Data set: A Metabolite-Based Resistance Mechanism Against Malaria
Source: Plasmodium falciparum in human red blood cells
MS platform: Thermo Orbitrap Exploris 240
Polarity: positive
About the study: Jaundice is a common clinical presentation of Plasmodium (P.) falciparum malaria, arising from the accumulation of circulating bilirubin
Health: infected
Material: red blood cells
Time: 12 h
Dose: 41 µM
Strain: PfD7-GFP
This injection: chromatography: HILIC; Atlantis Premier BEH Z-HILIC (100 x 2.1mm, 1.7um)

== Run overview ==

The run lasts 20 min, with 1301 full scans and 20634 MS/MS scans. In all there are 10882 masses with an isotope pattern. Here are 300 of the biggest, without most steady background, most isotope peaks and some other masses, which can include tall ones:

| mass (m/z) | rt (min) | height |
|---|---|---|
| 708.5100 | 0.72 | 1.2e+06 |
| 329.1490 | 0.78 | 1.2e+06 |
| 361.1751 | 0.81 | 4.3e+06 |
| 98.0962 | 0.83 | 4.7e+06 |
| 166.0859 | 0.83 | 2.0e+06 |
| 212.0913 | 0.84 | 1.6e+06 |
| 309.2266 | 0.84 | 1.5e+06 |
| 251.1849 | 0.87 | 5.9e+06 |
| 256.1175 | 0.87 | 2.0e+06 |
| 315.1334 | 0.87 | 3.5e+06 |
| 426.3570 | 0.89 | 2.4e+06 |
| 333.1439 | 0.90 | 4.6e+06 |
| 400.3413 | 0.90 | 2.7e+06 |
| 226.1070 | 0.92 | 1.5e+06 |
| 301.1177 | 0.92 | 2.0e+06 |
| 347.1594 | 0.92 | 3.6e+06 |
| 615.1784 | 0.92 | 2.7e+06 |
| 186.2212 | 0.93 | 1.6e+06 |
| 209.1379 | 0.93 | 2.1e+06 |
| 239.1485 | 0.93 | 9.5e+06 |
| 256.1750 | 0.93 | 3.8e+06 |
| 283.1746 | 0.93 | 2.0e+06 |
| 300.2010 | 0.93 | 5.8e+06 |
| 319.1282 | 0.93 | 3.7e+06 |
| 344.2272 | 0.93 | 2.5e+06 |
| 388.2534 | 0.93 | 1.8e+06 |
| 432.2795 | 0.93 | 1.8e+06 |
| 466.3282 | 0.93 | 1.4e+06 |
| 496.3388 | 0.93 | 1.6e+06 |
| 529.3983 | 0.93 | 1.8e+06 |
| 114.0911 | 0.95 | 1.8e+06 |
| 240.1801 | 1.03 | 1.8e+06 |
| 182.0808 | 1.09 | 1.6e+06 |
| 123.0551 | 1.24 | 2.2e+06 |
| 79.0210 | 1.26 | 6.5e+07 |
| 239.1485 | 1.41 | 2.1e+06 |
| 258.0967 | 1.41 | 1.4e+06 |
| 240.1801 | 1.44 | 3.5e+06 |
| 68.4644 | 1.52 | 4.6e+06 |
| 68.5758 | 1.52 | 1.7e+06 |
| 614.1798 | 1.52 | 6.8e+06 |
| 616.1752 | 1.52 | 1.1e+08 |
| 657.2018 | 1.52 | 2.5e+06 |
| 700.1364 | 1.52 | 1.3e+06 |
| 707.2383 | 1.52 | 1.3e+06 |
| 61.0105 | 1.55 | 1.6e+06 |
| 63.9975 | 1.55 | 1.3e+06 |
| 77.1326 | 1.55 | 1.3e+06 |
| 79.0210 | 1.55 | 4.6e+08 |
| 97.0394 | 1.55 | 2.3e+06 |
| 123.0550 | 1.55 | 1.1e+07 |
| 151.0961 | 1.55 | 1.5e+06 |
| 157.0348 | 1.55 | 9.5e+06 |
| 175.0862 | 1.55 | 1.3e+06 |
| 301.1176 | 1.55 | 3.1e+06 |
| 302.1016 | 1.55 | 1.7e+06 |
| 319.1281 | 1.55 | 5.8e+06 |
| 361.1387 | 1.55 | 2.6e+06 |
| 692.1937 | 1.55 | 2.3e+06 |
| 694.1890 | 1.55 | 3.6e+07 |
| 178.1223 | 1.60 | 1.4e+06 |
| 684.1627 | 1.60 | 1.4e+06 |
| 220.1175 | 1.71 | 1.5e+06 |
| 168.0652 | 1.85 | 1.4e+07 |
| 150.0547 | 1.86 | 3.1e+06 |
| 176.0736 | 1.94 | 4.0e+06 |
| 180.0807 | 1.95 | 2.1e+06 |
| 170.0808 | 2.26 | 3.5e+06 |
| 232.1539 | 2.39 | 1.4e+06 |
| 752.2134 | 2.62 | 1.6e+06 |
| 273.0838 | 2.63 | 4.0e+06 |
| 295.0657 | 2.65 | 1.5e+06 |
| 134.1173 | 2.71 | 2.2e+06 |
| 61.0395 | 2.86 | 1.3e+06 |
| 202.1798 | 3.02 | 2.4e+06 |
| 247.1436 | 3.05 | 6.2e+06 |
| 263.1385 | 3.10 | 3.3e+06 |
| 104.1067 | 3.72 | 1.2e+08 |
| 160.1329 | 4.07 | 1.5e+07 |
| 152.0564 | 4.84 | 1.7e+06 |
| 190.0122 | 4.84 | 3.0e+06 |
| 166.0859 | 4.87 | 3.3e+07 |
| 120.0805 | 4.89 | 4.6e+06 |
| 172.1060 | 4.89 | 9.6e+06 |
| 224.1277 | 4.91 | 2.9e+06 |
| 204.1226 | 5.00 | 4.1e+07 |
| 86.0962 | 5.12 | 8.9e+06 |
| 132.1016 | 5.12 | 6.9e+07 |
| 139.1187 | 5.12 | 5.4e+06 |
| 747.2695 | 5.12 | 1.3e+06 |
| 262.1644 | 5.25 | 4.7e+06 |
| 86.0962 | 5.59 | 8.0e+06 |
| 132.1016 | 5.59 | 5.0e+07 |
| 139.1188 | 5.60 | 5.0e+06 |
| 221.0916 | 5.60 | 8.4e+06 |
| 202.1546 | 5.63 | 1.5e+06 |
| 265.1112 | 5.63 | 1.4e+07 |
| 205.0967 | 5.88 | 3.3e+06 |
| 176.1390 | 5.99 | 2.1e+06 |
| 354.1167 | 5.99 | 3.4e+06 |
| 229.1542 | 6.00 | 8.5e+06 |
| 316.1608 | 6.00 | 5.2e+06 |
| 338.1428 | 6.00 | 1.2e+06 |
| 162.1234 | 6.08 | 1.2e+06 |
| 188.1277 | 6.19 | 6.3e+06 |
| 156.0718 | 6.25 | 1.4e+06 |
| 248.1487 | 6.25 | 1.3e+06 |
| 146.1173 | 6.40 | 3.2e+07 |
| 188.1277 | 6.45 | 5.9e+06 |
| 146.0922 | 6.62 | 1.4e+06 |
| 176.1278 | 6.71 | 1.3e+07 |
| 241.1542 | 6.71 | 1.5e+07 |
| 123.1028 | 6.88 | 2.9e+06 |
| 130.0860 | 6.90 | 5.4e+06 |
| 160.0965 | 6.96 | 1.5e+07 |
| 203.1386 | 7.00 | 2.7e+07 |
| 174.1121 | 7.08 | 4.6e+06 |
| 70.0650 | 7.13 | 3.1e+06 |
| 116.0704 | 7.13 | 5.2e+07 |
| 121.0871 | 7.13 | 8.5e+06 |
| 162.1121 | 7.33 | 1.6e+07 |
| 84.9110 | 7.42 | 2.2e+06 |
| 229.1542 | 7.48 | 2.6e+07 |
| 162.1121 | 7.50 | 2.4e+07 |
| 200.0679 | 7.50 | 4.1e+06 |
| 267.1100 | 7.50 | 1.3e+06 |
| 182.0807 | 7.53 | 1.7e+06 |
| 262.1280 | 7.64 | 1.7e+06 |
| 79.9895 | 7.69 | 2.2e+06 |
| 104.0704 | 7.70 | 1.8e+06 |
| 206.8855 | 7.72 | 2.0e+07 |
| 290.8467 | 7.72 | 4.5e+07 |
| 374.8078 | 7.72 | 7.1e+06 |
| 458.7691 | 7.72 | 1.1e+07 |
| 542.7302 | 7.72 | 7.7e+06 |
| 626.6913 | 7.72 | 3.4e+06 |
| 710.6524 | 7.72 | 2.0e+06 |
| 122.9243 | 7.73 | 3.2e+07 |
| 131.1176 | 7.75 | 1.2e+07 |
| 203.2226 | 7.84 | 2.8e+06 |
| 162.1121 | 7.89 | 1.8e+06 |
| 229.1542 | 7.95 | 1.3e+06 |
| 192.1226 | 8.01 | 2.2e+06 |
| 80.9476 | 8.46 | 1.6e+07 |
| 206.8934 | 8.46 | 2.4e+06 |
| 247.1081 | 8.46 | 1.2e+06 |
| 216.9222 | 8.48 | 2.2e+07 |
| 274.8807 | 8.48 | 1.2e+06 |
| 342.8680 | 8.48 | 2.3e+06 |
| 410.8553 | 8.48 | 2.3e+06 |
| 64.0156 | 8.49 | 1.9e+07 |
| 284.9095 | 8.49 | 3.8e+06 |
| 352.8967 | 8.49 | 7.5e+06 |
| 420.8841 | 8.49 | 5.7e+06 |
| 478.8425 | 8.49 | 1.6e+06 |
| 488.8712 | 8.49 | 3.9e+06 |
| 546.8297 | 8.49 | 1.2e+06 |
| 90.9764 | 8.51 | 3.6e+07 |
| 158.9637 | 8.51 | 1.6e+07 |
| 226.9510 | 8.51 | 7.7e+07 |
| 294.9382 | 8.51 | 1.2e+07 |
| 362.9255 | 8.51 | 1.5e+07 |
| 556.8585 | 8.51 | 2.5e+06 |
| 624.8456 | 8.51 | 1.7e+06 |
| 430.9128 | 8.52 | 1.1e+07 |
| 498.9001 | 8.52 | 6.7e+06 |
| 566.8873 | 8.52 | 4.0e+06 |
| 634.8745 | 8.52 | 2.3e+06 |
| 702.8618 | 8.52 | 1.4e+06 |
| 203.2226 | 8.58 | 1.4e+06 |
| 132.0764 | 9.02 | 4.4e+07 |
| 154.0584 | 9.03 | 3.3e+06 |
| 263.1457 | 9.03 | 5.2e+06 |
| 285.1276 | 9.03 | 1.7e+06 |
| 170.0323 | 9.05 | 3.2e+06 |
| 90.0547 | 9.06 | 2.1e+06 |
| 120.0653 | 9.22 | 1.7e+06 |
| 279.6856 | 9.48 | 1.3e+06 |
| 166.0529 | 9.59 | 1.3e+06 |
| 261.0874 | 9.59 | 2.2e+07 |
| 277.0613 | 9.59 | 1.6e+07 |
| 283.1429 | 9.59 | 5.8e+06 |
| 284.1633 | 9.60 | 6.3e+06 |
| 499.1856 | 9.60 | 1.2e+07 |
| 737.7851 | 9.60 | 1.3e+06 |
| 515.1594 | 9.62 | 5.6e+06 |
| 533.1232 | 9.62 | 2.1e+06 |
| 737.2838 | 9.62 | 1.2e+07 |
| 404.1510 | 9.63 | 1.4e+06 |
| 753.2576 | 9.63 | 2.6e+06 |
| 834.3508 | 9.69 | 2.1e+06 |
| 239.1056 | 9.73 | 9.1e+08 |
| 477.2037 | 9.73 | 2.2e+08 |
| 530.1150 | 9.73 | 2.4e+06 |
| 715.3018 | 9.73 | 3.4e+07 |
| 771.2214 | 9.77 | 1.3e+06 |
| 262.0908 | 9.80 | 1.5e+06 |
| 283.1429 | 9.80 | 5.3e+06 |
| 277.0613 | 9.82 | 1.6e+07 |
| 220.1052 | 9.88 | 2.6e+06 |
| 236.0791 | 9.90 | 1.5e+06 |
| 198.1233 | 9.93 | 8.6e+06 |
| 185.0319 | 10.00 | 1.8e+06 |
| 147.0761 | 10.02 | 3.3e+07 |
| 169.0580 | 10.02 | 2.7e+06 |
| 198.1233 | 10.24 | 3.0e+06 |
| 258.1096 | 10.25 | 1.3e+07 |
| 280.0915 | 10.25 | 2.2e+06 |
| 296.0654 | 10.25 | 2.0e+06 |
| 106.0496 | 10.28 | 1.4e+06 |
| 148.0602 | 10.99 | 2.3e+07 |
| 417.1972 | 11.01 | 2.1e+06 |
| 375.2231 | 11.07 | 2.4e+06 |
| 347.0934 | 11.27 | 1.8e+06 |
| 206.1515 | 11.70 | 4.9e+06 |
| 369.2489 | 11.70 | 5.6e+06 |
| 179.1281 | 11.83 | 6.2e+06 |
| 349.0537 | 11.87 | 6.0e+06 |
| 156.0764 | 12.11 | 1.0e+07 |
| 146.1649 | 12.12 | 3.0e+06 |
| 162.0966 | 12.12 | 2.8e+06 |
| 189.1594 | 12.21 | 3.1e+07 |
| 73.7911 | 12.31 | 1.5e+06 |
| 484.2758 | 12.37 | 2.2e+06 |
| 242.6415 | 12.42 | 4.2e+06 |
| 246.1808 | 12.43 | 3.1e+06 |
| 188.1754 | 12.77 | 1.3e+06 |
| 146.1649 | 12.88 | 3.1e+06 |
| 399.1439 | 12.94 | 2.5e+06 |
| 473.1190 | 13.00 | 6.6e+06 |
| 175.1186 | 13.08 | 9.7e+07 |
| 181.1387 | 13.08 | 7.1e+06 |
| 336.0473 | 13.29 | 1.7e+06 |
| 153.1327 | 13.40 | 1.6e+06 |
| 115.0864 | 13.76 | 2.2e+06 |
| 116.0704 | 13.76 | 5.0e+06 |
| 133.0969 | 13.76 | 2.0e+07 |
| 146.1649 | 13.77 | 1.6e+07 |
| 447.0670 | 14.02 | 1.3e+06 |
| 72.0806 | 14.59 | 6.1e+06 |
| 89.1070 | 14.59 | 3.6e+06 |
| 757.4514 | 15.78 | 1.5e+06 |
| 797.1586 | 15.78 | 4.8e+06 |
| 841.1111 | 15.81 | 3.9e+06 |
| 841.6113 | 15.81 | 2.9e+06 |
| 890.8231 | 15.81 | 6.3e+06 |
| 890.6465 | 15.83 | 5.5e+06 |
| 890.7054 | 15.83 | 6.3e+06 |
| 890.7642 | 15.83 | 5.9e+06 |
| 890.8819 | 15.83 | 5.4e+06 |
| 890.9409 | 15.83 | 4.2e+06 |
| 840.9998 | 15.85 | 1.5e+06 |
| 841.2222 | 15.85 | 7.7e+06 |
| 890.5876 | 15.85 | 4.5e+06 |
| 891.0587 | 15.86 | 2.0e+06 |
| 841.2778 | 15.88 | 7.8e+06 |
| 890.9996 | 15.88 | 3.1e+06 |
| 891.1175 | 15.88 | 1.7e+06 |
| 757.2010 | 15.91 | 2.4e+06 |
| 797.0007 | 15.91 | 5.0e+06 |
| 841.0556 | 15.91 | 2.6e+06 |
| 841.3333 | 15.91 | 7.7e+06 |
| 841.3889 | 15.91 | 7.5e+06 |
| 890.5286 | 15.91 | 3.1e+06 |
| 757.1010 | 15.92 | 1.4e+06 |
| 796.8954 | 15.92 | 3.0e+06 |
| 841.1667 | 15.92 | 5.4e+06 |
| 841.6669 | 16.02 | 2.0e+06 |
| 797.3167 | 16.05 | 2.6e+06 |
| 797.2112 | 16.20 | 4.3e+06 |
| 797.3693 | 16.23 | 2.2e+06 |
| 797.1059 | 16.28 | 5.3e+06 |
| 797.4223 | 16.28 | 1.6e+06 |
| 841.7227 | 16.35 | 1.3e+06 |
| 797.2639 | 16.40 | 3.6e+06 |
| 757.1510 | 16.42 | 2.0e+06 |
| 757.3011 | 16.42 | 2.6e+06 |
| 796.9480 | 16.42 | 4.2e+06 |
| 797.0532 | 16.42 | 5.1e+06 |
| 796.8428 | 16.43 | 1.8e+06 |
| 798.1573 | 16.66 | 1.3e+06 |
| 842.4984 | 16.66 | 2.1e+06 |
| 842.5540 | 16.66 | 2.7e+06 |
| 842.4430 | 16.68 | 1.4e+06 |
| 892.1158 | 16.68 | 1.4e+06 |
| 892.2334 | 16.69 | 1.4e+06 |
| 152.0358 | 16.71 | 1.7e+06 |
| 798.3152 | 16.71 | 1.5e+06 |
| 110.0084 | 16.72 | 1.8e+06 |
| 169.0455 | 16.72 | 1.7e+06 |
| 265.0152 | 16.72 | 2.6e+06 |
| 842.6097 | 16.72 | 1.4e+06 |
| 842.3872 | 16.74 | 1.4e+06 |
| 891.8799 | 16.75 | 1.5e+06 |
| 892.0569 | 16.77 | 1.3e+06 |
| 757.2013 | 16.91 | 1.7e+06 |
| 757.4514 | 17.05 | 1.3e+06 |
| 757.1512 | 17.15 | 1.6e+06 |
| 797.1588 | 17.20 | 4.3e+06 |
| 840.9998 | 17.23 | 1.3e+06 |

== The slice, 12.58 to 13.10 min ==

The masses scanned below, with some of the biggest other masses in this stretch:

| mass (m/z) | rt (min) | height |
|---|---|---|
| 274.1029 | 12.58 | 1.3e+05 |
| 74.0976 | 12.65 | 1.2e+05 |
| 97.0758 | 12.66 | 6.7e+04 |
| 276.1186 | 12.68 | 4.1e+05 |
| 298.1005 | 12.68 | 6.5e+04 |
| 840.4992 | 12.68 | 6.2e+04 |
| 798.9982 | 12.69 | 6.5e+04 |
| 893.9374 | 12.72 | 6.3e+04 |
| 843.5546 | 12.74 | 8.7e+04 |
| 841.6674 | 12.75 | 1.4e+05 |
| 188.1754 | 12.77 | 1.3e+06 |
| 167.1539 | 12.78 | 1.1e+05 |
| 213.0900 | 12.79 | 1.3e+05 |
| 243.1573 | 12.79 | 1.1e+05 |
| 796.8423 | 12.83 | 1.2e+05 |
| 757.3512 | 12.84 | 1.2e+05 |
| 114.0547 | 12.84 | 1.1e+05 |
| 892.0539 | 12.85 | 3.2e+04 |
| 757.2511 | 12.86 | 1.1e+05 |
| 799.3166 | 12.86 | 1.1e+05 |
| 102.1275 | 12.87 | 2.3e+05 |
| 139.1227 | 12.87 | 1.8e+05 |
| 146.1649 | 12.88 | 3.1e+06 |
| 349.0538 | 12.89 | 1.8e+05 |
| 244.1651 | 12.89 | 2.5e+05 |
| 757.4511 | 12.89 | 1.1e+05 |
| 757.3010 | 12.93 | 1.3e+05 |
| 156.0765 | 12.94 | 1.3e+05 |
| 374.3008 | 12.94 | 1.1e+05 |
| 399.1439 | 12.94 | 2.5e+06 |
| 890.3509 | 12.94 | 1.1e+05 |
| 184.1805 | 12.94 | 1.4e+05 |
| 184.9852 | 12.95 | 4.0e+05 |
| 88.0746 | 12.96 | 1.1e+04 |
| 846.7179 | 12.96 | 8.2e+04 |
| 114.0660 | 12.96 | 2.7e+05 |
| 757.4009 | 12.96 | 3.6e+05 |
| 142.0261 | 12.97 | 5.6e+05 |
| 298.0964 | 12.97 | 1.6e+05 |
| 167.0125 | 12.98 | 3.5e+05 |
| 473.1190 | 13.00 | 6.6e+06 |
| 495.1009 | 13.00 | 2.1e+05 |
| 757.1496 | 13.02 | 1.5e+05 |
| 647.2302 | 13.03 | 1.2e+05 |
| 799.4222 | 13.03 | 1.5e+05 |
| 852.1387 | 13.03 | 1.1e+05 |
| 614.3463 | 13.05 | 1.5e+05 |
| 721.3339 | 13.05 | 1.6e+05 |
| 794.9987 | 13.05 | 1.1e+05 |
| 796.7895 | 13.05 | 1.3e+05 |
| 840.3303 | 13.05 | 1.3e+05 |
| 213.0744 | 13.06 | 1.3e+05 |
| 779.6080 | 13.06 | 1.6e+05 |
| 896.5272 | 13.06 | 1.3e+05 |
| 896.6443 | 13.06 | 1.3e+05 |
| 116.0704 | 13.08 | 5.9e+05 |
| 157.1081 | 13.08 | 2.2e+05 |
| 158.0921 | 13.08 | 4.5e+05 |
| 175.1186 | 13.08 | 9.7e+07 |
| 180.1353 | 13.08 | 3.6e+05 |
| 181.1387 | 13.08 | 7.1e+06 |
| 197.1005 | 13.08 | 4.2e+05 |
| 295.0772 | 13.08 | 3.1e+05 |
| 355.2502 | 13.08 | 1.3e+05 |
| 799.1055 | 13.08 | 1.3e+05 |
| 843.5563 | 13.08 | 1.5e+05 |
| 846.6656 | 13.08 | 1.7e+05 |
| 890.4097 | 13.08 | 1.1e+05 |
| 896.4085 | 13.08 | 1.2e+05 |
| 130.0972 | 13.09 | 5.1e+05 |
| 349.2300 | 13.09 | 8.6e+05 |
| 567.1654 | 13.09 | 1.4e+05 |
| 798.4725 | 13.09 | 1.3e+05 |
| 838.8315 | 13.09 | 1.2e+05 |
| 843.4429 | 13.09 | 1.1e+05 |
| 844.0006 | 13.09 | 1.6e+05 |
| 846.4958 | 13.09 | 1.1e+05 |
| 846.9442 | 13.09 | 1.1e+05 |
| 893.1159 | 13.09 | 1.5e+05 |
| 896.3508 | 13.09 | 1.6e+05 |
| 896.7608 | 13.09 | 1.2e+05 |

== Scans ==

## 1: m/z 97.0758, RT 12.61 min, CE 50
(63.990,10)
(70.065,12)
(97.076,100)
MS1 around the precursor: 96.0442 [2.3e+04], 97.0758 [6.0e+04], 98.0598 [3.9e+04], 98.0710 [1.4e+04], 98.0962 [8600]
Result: The ion is C5H9N2+. Estimated probability 0.99.
Peak assignments: 70.065 = C4H8N+; 97.076 = C5H9N2+ precursor

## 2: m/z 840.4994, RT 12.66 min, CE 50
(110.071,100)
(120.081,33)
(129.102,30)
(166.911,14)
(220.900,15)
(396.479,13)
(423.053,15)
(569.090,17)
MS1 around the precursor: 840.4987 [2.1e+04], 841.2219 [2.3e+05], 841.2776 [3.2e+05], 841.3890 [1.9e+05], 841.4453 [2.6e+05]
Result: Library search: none. No confident formula. Small ions: 129.102 C6H13N2O+, 120.081 C8H10N+, 110.071 C5H8N3+. The spectrum may be mixed.

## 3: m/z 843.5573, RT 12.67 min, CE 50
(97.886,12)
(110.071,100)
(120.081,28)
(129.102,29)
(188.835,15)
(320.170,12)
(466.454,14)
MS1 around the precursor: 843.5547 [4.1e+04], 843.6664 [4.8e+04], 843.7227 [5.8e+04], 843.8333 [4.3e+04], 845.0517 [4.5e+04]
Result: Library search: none. No confident formula. Small ions: 129.102 C6H13N2O+, 120.081 C8H10N+, 110.071 C5H8N3+. The spectrum may be mixed.

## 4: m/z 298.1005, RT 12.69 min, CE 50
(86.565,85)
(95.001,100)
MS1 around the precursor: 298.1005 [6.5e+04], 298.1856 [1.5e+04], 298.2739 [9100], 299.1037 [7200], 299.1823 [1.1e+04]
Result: [M+Na]+ of C10H17N3O6; best candidate, uncertain: gamma-Glutamylglutamine, NC(=O)CCC(NC(=O)CCC(N)C(=O)O)C(=O)O. This ion alone may not settle the call. Estimated probability 0.68.
Peak assignments: 95.001 = C4HNO2+•

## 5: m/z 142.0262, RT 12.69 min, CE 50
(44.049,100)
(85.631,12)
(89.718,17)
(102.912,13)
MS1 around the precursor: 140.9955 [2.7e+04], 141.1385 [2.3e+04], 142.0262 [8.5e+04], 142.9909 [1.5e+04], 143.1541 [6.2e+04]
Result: The ion is C2H9NO4P+. A better scan would help confirm this. Estimated probability 0.97.
Peak assignments: 44.049 = C2H6N+
Structure candidates for C2H8NO4P [M+H]+, most likely first: Ethanolamine phosphate, NCCOP(=O)(O)O, p=0.29; something else, p=0.71

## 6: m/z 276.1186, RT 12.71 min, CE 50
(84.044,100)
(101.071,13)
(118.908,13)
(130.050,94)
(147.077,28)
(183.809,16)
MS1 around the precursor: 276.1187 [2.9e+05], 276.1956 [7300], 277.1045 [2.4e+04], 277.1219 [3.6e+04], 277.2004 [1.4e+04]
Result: Elutes with scan 4, and the two masses fit one molecule, C10H17N3O6, as [M+Na]+ there and [M+H]+ here. So this ion is probably C10H18N3O6+.
Peak assignments: 84.044 = C4H6NO+; 101.071 = C4H9N2O+; 130.050 = C5H8NO3+; 147.077 = C5H11N2O3+

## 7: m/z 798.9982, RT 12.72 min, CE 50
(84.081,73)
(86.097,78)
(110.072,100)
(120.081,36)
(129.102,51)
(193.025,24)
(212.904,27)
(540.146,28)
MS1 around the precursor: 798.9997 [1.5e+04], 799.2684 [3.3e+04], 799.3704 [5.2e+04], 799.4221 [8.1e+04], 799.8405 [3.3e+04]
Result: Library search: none. No confident formula. Small ions: 129.102 C6H13N2O+, 110.072 C5H8N3+, 86.097 C5H12N+, 84.081 C5H10N+. The spectrum may be mixed.

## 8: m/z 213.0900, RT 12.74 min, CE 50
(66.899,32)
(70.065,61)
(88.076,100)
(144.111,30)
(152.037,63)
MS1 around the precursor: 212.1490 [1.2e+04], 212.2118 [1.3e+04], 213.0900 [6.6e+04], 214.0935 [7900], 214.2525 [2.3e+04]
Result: Ion formula probably C6H17N2O4S+. Estimated probability 0.64.
Peak assignments: 70.065 = C4H8N+; 88.076 = C4H10NO+; 152.037 = C4H10NO3S+

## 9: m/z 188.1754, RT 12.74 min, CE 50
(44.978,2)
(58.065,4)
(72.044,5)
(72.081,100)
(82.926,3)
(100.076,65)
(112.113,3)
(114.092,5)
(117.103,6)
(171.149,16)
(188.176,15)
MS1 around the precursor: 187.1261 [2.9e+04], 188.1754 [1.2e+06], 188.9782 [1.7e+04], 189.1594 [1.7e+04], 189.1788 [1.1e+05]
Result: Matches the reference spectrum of N1-Acetylspermidine. Formula C9H21N3O, ion [M+H]+, structure CC(=O)NCCCNCCCCN.
Peak assignments: 58.065 = C3H8N+; 72.044 = C3H6NO+; 72.081 = C4H10N+; 100.076 = C5H10NO+; 114.092 = C6H12NO+; 117.103 = C5H13N2O+; 171.149 = C9H19N2O+; 188.176 = C9H22N3O+ precursor

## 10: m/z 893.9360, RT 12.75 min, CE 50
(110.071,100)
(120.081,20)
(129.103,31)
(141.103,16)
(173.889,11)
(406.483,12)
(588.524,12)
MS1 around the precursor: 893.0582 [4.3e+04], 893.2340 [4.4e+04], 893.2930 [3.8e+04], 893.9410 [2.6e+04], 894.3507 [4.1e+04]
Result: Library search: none. No confident formula. Small ions: 141.103 C7H13N2O+, 120.081 C8H10N+, 110.071 C5H8N3+. The spectrum may be mixed.

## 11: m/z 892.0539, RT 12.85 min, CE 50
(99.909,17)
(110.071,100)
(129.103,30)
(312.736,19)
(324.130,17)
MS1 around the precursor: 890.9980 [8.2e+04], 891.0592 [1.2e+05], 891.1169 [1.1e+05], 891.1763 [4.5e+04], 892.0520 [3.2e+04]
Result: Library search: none. No confident formula. Small ions: 129.103 C6H13N2O+, 110.071 C5H8N3+. The spectrum may be mixed.

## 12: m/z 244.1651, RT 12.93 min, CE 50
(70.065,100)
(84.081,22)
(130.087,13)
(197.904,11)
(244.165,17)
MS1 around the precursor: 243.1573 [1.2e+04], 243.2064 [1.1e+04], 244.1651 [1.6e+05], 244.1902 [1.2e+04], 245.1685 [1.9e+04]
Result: Likely formula C11H21N3O3 ([M+H]+, ion C11H22N3O3+). Estimated probability 0.99.
Peak assignments: 70.065 = C4H8N+; 84.081 = C5H10N+; 130.087 = C6H12NO2+; 244.165 = C11H22N3O3+ precursor
Structure candidates for C11H21N3O3 [M+H]+, most likely first: prolyllysine, NCCCCC(NC(=O)C1CCCN1)C(=O)O, p=0.15; N6-Prolyl-Lysine, NC(CCCCNC(=O)C1CCCN1)C(=O)O, p=0.05; something else, p=0.80

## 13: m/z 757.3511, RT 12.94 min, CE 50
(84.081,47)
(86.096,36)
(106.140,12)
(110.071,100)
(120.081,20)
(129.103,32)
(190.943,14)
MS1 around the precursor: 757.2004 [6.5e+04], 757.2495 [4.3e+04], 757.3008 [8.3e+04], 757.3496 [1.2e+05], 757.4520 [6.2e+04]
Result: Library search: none. No confident formula. Small ions: 110.071 C5H8N3+, 86.096 C5H12N+, 84.081 C5H10N+. The spectrum may be mixed.

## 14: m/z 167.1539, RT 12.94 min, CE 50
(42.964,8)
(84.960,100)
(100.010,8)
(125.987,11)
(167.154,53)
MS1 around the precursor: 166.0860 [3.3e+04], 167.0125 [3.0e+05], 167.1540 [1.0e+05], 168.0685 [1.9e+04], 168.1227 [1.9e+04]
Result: Ion formula probably C10H19N2+. Much of the strong signal is not assigned to this ion. The spectrum may be mixed.

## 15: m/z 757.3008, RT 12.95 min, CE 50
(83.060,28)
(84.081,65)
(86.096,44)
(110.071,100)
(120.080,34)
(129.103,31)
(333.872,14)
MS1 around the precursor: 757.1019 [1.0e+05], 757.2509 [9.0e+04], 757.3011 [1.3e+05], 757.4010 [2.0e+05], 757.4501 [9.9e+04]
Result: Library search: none. No confident formula. Small ions: 120.080 C8H10N+, 110.071 C5H8N3+, 86.096 C5H12N+, 84.081 C5H10N+, 83.060 C4H7N2+. The spectrum may be mixed.

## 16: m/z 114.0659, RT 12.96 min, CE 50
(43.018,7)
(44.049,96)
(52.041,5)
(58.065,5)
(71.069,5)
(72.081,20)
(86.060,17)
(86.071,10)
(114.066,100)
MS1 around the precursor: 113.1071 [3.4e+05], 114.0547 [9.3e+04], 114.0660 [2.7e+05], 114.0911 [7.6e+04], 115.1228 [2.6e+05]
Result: [M+H]+ of C4H7N3O, probably Creatinine, CN1CC(=O)NC1=N. Estimated probability 0.87. Likely class: Carboxylic acids and derivatives.
Peak assignments: 43.018 = C2H3O+; 44.049 = C2H6N+; 58.065 = C3H8N+; 86.071 = C3H8N3+; 114.066 = C4H8N3O+ precursor
Structure candidates for C4H7N3O [M+H]+, most likely first: Creatinine, CN1CC(=O)NC1=N, p=0.87; something else, p=0.13

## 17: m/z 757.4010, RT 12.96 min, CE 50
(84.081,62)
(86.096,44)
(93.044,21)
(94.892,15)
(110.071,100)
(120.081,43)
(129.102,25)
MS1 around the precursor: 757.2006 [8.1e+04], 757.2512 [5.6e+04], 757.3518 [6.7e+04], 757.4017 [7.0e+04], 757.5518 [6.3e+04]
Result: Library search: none. No confident formula. Small ions: 129.102 C6H13N2O+, 120.081 C8H10N+, 110.071 C5H8N3+, 93.044 C5H5N2+, 86.096 C5H12N+, 84.081 C5H10N+. The spectrum may be mixed.

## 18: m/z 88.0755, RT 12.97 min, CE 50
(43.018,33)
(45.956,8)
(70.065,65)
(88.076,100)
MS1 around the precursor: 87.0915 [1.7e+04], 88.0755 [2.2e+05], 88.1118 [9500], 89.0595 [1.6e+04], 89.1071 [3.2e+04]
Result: Likely formula C4H9NO ([M+H]+, ion C4H10NO+). Estimated probability 0.81.
Peak assignments: 43.018 = C2H3O+; 70.065 = C4H8N+; 88.076 = C4H10NO+ precursor
Structure candidates for C4H9NO [M+H]+, most likely first: 3-aminobut-3-en-2-ol, C=C(N)C(C)O, p=0.11; 2-(1-Aziridinyl)ethanol, OCCN1CC1, p=0.05; (1-methylaziridin-2-yl)methanol, CN1CC1CO, p=0.03; something else, p=0.81

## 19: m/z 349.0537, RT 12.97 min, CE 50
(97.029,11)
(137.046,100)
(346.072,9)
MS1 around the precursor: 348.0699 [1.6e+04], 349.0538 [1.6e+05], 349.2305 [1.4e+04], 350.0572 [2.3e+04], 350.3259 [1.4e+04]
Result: [M+H]+ of C10H13N4O8P; best candidate, uncertain: Inosine-5'-monophosphate, O=c1nc[nH]c2c1ncn2C1OC(COP(=O)(O)O)C(O)C1O. Estimated probability 0.60.
Peak assignments: 97.029 = C5H5O2+; 137.046 = C5H5N4O+
Structure candidates for C10H13N4O8P [M+H]+, most likely first: Inosine-5'-monophosphate, O=c1nc[nH]c2c1ncn2C1OC(COP(=O)(O)O)C(O)C1O, p=0.60; Inosine 2'-phosphate, O=c1nc[nH]c2c1ncn2C1OC(CO)C(O)C1OP(=O)(O)O, p=0.06; something else, p=0.34

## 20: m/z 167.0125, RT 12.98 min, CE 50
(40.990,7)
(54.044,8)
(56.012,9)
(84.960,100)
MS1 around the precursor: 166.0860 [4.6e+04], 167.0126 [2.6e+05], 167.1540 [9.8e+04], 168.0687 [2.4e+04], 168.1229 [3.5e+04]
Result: Likely inorganic or metal-containing ion. A better scan would help confirm this. Estimated probability 0.78.

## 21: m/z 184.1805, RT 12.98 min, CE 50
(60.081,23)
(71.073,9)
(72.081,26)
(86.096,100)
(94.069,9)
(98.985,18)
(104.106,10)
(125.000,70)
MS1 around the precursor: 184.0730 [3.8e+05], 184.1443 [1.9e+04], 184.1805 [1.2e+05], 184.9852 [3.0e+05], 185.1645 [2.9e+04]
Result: Ion formula probably C10H22N3+. Estimated probability 0.84. The spectrum may be mixed.
Peak assignments: 60.081 = C3H10N+; 72.081 = C4H10N+; 86.096 = C5H12N+

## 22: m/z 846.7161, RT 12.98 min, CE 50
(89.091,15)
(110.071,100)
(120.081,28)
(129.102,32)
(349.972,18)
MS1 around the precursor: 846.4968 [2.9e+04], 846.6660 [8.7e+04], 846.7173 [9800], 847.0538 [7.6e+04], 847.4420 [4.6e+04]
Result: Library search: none. No confident formula. Small ions: 129.102 C6H13N2O+, 120.081 C8H10N+, 110.071 C5H8N3+. The spectrum may be mixed.

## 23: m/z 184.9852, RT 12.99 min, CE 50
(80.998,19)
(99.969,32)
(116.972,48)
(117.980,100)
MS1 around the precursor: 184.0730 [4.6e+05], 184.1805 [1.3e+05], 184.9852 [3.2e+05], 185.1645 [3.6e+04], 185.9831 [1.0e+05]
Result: Likely inorganic or metal-containing ion. Estimated probability 0.65.

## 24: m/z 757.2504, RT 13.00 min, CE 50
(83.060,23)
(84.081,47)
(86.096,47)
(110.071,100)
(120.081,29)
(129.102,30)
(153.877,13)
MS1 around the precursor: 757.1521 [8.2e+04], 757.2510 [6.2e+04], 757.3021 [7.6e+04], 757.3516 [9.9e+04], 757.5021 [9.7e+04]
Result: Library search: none. No confident formula. Small ions: 129.102 C6H13N2O+, 120.081 C8H10N+, 110.071 C5H8N3+, 86.096 C5H12N+, 84.081 C5H10N+, 83.060 C4H7N2+. The spectrum may be mixed.

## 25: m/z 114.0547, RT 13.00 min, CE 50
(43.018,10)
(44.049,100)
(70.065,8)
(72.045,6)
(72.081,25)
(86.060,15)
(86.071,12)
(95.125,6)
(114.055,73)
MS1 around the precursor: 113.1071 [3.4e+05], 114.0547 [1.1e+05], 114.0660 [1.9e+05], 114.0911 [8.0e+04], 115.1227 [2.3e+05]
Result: The ion is C5H8NO2+. Estimated probability 1.00. The spectrum may be mixed.
Peak assignments: 43.018 = C2H3O+; 44.049 = C2H6N+; 70.065 = C4H8N+; 72.045 = C3H6NO+; 86.060 = C4H8NO+; 114.055 = C5H8NO2+ precursor
Structure candidates, most likely first: N-acetylalanine, CC(=O)NC(C)C(=O)O as [M+H-H2O]+, p=0.27; 1-methylpyrrole-2,4-diol, Cn1cc(O)cc1O as [M+H]+, p=0.04; something else, p=0.69

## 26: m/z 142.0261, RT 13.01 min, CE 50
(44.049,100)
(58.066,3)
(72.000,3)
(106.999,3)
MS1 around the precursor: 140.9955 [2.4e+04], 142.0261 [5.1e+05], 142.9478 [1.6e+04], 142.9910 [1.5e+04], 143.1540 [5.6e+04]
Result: [M+H]+ of C2H8NO4P; best candidate, uncertain: Ethanolamine phosphate, NCCOP(=O)(O)O. Estimated probability 0.60.
Peak assignments: 44.049 = C2H6N+
Structure candidates for C2H8NO4P [M+H]+, most likely first: Ethanolamine phosphate, NCCOP(=O)(O)O, p=0.60; something else, p=0.40

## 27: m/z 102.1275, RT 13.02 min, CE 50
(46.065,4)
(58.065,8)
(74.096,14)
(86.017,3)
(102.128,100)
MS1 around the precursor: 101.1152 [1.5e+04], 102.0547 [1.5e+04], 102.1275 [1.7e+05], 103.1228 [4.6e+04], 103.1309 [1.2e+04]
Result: [M+H]+ of C6H15N, probably Triethylamine, CCN(CC)CC. Estimated probability 0.71.
Peak assignments: 46.065 = C2H8N+; 58.065 = C3H8N+; 74.096 = C4H12N+; 102.128 = C6H16N+ precursor
Structure candidates for C6H15N [M+H]+, most likely first: Triethylamine, CCN(CC)CC, p=0.71; something else, p=0.29

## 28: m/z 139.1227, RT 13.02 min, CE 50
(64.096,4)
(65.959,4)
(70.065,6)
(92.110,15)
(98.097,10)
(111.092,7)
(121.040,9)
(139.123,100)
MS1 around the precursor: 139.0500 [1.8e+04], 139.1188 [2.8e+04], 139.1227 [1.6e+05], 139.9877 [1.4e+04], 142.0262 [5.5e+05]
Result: The ion is C8H15N2+.

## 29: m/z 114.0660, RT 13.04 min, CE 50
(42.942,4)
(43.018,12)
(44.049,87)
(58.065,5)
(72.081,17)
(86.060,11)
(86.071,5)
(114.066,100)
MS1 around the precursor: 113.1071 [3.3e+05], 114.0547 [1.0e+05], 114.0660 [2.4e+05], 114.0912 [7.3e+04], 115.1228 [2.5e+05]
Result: [M+H]+ of C4H7N3O, probably Creatinine, CN1CC(=O)NC1=N. Estimated probability 0.87.
Peak assignments: 43.018 = C2H3O+; 44.049 = C2H6N+; 58.065 = C3H8N+; 86.071 = C3H8N3+; 114.066 = C4H8N3O+ precursor
Structure candidates for C4H7N3O [M+H]+, most likely first: Creatinine, CN1CC(=O)NC1=N, p=0.87; something else, p=0.13

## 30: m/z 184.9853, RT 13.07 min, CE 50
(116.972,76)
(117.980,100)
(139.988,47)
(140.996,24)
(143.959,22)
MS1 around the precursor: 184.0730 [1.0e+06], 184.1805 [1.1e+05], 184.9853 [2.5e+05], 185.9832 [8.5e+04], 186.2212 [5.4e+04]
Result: Likely inorganic or metal-containing ion. Estimated probability 0.65.

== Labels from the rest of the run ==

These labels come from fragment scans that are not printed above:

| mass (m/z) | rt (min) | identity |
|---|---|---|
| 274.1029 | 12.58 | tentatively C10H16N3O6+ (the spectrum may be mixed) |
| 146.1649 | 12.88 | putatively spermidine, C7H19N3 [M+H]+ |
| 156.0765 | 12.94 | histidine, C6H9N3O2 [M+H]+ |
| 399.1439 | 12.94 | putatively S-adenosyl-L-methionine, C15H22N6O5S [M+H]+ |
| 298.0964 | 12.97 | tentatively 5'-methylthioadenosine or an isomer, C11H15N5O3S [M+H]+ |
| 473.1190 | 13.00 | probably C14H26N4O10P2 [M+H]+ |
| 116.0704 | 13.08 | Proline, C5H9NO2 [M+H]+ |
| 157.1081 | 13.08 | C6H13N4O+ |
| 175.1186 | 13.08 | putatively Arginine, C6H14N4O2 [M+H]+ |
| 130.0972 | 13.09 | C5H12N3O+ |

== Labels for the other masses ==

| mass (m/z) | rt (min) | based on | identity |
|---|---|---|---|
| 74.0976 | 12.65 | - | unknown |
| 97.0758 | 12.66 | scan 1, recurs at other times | C5H9N2+ (perhaps background, or a peak's tail) |
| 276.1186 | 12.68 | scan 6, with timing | probably [M+H]+ of the molecule that gives 298.1005 (tentatively gamma-Glutamylglutamine) |
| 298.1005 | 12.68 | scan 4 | tentatively gamma-Glutamylglutamine, C10H17N3O6 [M+Na]+ |
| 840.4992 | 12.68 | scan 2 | unknown |
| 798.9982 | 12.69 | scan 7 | unknown |
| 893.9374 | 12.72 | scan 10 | unknown |
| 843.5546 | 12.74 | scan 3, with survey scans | probably an isotope peak of 843.2194 |
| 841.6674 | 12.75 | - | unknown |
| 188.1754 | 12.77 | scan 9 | putatively N1-Acetylspermidine, C9H21N3O [M+H]+ |
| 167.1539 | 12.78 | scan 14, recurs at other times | tentatively C10H19N2+ (the spectrum may be mixed) (perhaps background, or a peak's tail) |
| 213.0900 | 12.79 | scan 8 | tentatively C6H17N2O4S+ |
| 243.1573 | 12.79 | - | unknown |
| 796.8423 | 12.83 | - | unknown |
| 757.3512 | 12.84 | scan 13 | unknown |
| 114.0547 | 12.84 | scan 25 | C5H8NO2+ (the spectrum may be mixed) |
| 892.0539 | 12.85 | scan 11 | unknown |
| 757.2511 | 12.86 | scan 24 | unknown |
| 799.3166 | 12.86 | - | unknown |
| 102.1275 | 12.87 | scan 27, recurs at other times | likely Triethylamine, C6H15N [M+H]+, usually a lab contaminant (perhaps background, or a peak's tail) |
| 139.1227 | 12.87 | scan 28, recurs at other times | probably C8H15N2+ (perhaps background, or a peak's tail) |
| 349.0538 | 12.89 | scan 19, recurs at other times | tentatively Inosine-5'-monophosphate, C10H13N4O8P [M+H]+ (perhaps background, or a peak's tail) |
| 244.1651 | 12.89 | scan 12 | probably C11H21N3O3 [M+H]+ |
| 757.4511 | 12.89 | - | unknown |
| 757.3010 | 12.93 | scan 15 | unknown |
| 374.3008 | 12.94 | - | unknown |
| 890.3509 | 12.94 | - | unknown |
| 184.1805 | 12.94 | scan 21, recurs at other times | tentatively C10H22N3+ (the spectrum may be mixed) (perhaps background, or a peak's tail) |
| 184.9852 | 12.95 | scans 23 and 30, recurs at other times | probably an inorganic or metal-containing ion (perhaps background, or a peak's tail) |
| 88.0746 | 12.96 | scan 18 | probably C4H9NO [M+H]+ |
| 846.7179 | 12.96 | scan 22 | unknown |
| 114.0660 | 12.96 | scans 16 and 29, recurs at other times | likely Creatinine, C4H7N3O [M+H]+ (perhaps background, or a peak's tail) |
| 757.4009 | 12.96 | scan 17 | unknown |
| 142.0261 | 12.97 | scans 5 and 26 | tentatively Ethanolamine phosphate, C2H8NO4P [M+H]+ |
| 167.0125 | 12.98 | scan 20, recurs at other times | probably an inorganic or metal-containing ion (perhaps background, or a peak's tail) |
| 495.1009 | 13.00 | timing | probably [M+Na]+ of the molecule that gives 473.1190 (C14H26N4O10P2) |
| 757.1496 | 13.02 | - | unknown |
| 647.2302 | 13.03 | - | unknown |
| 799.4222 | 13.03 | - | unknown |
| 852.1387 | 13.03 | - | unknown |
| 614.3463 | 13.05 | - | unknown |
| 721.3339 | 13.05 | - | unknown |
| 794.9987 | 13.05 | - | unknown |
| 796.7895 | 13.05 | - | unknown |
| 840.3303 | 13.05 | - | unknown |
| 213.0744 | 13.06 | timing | probably [M+K]+ of the molecule that gives 175.1186 (putatively Arginine) |
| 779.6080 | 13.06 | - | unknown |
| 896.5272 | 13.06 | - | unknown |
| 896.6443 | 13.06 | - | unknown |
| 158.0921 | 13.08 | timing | probably [M+H-NH3]+ of the molecule that gives 175.1186 (putatively Arginine) |
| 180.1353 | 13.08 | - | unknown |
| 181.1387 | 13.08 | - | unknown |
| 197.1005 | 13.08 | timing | probably [M+Na]+ of the molecule that gives 175.1186 (putatively Arginine) |
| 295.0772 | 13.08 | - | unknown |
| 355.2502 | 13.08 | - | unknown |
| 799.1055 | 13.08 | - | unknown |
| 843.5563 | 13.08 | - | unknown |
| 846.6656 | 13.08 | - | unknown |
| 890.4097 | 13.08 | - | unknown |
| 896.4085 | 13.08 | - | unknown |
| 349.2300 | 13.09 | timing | probably [2M+H]+ of the molecule that gives 175.1186 (putatively Arginine) |
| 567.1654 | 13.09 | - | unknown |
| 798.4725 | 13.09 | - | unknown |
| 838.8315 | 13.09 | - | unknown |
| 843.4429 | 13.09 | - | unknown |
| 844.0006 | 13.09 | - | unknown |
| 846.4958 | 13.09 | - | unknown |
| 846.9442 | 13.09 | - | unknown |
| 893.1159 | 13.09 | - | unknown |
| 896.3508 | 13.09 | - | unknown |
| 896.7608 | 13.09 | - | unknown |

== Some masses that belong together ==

- At 12.68 min, 2 masses probably come from one molecule, tentatively gamma-Glutamylglutamine (C10H17N3O6): 298.1005 [M+Na]+ and 276.1186 [M+H]+.
- At 13.00 min, 2 masses probably come from one molecule, C14H26N4O10P2: 473.1190 [M+H]+ and 495.1009 [M+Na]+.
- At 13.08 min, 5 masses probably come from one molecule, putatively Arginine (C6H14N4O2): 175.1186 [M+H]+, 197.1005 [M+Na]+, 213.0744 [M+K]+, 349.2300 [2M+H]+ and 158.0921 [M+H-NH3]+.